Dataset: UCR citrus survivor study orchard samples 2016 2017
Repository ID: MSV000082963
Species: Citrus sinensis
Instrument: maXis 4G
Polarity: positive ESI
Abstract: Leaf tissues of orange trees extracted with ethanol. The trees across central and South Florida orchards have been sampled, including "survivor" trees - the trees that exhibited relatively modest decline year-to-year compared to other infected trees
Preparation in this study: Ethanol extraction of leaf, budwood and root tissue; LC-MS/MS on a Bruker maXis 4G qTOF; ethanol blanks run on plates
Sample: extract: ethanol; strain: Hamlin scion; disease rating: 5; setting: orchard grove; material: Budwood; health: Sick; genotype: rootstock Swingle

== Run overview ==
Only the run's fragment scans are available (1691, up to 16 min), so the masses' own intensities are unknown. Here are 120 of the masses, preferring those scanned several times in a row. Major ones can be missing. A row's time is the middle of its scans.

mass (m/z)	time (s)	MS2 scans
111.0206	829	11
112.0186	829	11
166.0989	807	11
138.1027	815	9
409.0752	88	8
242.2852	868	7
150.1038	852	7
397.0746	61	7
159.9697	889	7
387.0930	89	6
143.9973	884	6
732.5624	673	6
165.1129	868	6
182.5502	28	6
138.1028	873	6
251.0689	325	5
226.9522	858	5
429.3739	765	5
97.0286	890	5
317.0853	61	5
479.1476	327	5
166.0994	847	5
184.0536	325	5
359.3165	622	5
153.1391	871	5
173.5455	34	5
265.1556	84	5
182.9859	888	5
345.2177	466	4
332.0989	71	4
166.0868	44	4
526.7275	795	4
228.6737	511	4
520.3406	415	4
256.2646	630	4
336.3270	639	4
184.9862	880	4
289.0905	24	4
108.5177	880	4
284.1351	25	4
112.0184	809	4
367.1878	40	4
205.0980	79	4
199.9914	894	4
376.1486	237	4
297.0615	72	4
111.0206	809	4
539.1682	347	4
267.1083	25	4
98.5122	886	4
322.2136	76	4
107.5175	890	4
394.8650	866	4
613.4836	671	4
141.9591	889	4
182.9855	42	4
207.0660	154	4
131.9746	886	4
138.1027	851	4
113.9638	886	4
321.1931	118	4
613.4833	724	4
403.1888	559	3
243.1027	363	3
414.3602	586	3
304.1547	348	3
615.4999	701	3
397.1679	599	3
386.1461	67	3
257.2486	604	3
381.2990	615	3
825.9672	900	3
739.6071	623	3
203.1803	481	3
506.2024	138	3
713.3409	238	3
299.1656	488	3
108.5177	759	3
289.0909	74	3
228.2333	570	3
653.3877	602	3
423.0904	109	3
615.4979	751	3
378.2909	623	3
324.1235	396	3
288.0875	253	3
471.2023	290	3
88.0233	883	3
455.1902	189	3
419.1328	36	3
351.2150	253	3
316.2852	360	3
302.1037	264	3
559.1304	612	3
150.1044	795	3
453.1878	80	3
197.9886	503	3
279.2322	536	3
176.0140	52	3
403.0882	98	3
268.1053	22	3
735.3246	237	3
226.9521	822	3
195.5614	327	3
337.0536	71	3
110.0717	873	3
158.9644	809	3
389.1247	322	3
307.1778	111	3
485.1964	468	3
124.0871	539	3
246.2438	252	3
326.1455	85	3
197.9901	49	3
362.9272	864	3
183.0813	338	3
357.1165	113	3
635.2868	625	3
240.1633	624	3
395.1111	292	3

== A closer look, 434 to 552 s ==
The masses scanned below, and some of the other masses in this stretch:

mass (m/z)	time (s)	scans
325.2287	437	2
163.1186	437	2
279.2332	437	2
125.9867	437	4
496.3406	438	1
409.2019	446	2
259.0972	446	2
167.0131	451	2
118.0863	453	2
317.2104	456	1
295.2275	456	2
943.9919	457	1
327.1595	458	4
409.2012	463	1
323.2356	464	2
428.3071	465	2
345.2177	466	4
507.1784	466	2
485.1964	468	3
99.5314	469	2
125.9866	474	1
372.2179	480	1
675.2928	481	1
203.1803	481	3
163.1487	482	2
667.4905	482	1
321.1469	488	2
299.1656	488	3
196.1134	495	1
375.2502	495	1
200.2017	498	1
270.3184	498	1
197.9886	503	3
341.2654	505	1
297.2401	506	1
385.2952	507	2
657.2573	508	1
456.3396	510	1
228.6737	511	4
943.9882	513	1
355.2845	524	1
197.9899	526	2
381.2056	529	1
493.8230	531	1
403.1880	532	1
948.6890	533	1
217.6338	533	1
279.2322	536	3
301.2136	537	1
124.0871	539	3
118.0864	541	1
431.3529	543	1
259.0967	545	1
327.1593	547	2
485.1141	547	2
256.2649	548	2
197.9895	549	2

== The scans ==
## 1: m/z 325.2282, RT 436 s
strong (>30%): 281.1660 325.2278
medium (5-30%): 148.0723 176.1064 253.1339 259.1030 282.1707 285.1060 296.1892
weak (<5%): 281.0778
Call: Tentative composition C21H29N2O+. (p = 0.81). Likely class: Benzene and substituted derivatives.
Peak formulas, by exact mass: 325.2278 precursor; 281.1660 C18H21N2O+; 253.1339 C16H17N2O+; 176.1064 C11H14NO+

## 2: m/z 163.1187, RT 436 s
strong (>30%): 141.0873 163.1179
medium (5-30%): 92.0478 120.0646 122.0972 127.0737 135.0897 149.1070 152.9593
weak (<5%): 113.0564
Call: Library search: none. No formula scored well. By mass alone: 120.0646 C4H10NO3+.

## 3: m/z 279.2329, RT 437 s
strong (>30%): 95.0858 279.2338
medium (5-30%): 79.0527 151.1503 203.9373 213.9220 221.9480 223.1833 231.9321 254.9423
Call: Composition C18H31O2+; not identified further. A better scan would help confirm this. Much of the strong signal is not assigned to this ion.

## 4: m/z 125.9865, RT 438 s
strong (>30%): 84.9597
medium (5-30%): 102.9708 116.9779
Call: Probably not a sample metabolite as such: calcium adduct ion, CaC3H4NO2+. (p = 0.85)

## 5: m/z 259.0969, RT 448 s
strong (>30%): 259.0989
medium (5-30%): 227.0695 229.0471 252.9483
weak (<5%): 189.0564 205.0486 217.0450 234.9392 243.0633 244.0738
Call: Composition C15H15O4+; not identified further.

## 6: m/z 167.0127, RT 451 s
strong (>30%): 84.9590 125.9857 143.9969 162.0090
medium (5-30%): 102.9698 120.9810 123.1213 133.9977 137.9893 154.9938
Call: Reads as inorganic or metal-containing ion. (p = 0.80)

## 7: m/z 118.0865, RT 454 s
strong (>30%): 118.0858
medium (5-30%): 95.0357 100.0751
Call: Composition C5H12NO2+; not identified further.

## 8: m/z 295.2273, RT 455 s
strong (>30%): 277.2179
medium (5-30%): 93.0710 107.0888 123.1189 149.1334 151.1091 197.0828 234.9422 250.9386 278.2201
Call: Composition C18H31O3+; not identified further. (p = 1.00).
Peak formulas, by exact mass: 277.2179 C18H29O2+; 149.1334 C11H17+; 93.0710 C7H9+

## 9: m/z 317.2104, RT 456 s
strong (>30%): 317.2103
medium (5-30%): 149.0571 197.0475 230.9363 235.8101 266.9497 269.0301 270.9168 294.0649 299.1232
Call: Tentative composition C18H30NaO3+. Another ion of the same compound would help confirm this.

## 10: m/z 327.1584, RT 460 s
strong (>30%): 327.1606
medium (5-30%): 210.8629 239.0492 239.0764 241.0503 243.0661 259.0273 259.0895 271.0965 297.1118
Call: Tentative composition C20H23O4+.

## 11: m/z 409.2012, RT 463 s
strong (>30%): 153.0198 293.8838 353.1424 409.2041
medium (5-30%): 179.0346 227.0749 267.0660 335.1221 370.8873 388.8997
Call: Likely formula C25H28O5 ([M+H]+, ion C25H29O5+). Much of the strong signal is not assigned to this ion.

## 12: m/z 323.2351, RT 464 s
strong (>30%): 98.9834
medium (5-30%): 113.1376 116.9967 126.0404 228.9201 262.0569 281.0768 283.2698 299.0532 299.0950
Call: Likely formula C16H35O4P ([M+H]+, ion C16H36O4P+). (p = 0.88).
Possible structures for C16H35O4P [M+H]+ (probability): Bis(2-ethylhexyl) phosphate, CCCCC(CC)COP(=O)(O)OCC(CC)CCCC: 25%; other: 75%
Peak formulas, by exact mass: 98.9834 H4O4P+

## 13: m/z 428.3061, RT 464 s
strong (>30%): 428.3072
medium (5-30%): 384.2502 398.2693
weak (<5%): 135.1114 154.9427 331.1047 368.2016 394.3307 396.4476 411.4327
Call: Tentative composition C29H38N3+. A better scan would help confirm this.

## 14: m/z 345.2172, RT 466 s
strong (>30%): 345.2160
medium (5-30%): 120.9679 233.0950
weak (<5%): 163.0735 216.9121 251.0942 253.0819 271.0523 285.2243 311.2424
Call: Comes out with scan 12, and together they fit one molecule, C16H35O4P, as [M+H]+ there and [M+Na]+ here. So this ion is probably C16H35NaO4P+.

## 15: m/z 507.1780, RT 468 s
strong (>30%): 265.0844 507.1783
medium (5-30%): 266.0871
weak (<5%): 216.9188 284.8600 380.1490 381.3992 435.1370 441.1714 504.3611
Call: Tentative composition C30H28NaO6+. A better scan would help confirm this. (p = 0.84).
Peak formulas, by exact mass: 507.1783 precursor; 265.0844 C15H14NaO3+

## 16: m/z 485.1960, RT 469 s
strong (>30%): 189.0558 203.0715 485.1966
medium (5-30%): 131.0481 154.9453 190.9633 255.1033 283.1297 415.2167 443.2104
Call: Likely formula C30H28O6 ([M+H]+, ion C30H29O6+). A better scan would help confirm this. (p = 0.83).
Peak formulas, by exact mass: 485.1966 precursor; 255.1033 C16H15O3+; 203.0715 C12H11O3+; 189.0558 C11H9O3+

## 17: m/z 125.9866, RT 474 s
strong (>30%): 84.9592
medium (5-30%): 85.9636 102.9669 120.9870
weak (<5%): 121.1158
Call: Reads as inorganic or metal-containing ion. (p = 0.80)

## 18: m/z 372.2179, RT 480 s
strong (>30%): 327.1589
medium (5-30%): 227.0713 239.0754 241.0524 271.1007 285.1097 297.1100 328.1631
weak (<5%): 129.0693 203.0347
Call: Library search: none. Ranked ion formulas (unconfirmed): C22H30NO4+ 0.10.

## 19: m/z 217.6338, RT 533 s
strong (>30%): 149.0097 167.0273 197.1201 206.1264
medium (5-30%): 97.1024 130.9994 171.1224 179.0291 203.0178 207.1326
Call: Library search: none. No formula scored well.

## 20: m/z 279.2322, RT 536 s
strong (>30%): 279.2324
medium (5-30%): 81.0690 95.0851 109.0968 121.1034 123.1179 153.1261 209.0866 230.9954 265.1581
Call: Composition C18H31O2+; not identified further.

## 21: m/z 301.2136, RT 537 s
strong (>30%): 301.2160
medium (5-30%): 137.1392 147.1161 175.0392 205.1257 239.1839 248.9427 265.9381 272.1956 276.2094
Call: Composition C18H30NaO2+; not identified further. Another ion of the same compound would help confirm this. Much of the strong signal is not assigned to this ion.

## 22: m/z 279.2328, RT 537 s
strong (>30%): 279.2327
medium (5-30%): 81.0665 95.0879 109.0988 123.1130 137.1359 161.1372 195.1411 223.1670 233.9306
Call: Composition C18H31O2+; not identified further.

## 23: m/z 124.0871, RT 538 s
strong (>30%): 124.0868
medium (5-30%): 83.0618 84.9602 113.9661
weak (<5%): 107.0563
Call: Tentative composition C6H10N3+.

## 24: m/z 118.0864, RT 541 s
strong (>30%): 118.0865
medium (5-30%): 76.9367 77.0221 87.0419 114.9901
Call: Tentative composition C5H12NO2+.

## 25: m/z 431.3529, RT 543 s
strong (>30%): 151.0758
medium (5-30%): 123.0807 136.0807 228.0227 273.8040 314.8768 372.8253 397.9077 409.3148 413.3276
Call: Tentative composition C28H47O3+. (p = 0.65).
Peak formulas, by exact mass: 151.0758 C9H11O2+; 123.0807 C8H11O+

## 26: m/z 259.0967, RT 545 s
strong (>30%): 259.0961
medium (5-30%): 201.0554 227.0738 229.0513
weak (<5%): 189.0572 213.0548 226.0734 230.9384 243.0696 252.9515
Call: [M+H]+ of C15H14O4; a weak lead is Xanthoxyletin, COc1c2c(cc3oc(=O)ccc13)OC(C)(C)C=C2 or something close to it.

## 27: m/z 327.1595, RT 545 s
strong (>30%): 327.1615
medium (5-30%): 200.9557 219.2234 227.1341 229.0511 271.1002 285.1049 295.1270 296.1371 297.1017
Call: Tentative composition C20H23O4+. Much of the strong signal is not assigned to this ion.

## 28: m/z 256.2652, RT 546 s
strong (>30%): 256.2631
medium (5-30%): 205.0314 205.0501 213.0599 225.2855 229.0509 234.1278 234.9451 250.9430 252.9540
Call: Tentative composition C16H34NO+. A better scan would help confirm this.

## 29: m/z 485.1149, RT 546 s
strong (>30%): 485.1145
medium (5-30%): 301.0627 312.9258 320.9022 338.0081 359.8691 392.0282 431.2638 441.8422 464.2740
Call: Tentative composition C23H21F3N2NaO3S+. Another ion of the same compound would help confirm this.

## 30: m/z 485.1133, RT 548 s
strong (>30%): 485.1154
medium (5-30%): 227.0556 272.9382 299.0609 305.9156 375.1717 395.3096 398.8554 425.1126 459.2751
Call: Tentative composition C23H21F3N2NaO3S+. Another ion of the same compound would help confirm this.

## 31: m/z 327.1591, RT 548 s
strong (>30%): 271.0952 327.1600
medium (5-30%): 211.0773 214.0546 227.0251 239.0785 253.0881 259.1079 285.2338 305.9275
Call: Tentative composition C20H23O4+.

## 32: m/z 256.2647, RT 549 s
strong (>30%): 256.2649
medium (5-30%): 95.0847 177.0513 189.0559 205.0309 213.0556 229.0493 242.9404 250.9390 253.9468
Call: Tentative composition C16H34NO+. A better scan would help confirm this.

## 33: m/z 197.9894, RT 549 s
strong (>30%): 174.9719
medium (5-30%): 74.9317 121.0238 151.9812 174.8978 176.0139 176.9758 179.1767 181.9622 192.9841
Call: Reads as inorganic or metal-containing ion. (p = 0.80)

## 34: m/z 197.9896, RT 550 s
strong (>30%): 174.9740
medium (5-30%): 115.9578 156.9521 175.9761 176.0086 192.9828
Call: Reads as inorganic or metal-containing ion. (p = 0.80)

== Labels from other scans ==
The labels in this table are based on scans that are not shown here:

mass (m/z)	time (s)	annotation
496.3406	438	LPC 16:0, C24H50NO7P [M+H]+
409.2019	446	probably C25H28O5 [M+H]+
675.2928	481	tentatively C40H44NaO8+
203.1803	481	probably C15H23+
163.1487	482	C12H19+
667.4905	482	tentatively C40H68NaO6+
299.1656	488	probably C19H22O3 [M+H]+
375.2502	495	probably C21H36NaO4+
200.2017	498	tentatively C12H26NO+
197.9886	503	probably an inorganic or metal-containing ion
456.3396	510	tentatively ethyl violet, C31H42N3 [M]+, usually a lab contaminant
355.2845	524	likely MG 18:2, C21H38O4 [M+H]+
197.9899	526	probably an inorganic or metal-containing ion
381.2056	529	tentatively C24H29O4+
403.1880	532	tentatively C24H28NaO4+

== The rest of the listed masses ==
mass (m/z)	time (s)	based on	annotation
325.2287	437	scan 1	tentatively C21H29N2O+
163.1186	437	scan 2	unlabelled
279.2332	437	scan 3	probably C18H31O2+ (the spectrum may be mixed)
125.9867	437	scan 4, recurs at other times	probably a calcium adduct ion (perhaps background, or a peak's tail)
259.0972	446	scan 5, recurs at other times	probably C15H15O4+ (perhaps background, or a peak's tail)
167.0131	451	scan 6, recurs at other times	probably an inorganic or metal-containing ion (perhaps background, or a peak's tail)
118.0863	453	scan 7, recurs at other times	probably C5H12NO2+ (perhaps background, or a peak's tail)
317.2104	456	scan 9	tentatively C18H30NaO3+
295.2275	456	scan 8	C18H31O3+
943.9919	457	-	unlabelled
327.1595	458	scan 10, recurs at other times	tentatively C20H23O4+ (perhaps background, or a peak's tail)
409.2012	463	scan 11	probably C25H28O5 [M+H]+ (the spectrum may be mixed)
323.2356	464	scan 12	probably C16H35O4P [M+H]+
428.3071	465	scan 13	tentatively C29H38N3+
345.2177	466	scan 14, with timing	probably [M+Na]+ of the molecule that gives 323.2356 (C16H35O4P)
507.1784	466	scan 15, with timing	probably [M+Na]+ of the molecule that gives 485.1964 (C30H28O6)
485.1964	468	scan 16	probably C30H28O6 [M+H]+
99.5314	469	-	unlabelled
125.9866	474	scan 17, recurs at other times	probably an inorganic or metal-containing ion (perhaps background, or a peak's tail)
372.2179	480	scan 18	unlabelled
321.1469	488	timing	probably [M+Na]+ of the molecule that gives 299.1656 (C19H22O3)
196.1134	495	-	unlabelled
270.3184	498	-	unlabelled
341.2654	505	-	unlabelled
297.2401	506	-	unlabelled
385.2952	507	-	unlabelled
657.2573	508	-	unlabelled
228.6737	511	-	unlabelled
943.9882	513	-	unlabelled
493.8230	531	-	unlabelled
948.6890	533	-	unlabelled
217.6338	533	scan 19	unlabelled
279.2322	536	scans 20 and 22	probably C18H31O2+
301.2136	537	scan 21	probably C18H30NaO2+ (the spectrum may be mixed)
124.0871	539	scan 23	tentatively C6H10N3+
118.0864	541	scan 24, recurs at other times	tentatively C5H12NO2+ (perhaps background, or a peak's tail)
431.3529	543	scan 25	tentatively C28H47O3+
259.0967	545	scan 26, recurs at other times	tentatively Xanthoxyletin or an isomer, C15H14O4 [M+H]+ (perhaps background, or a peak's tail)
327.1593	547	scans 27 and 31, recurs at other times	tentatively C20H23O4+ (the spectrum may be mixed) (perhaps background, or a peak's tail)
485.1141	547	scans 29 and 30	tentatively C23H21F3N2NaO3S+
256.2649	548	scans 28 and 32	tentatively C16H34NO+
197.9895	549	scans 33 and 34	probably an inorganic or metal-containing ion

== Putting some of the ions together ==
- At 464 s, 2 masses probably come from one molecule, C16H35O4P: 323.2356 [M+H]+ and 345.2177 [M+Na]+.
- At 468 s, 2 masses probably come from one molecule, C30H28O6: 485.1964 [M+H]+ and 507.1784 [M+Na]+.
- At 488 s, 2 masses probably come from one molecule, C19H22O3: 299.1656 [M+H]+ and 321.1469 [M+Na]+.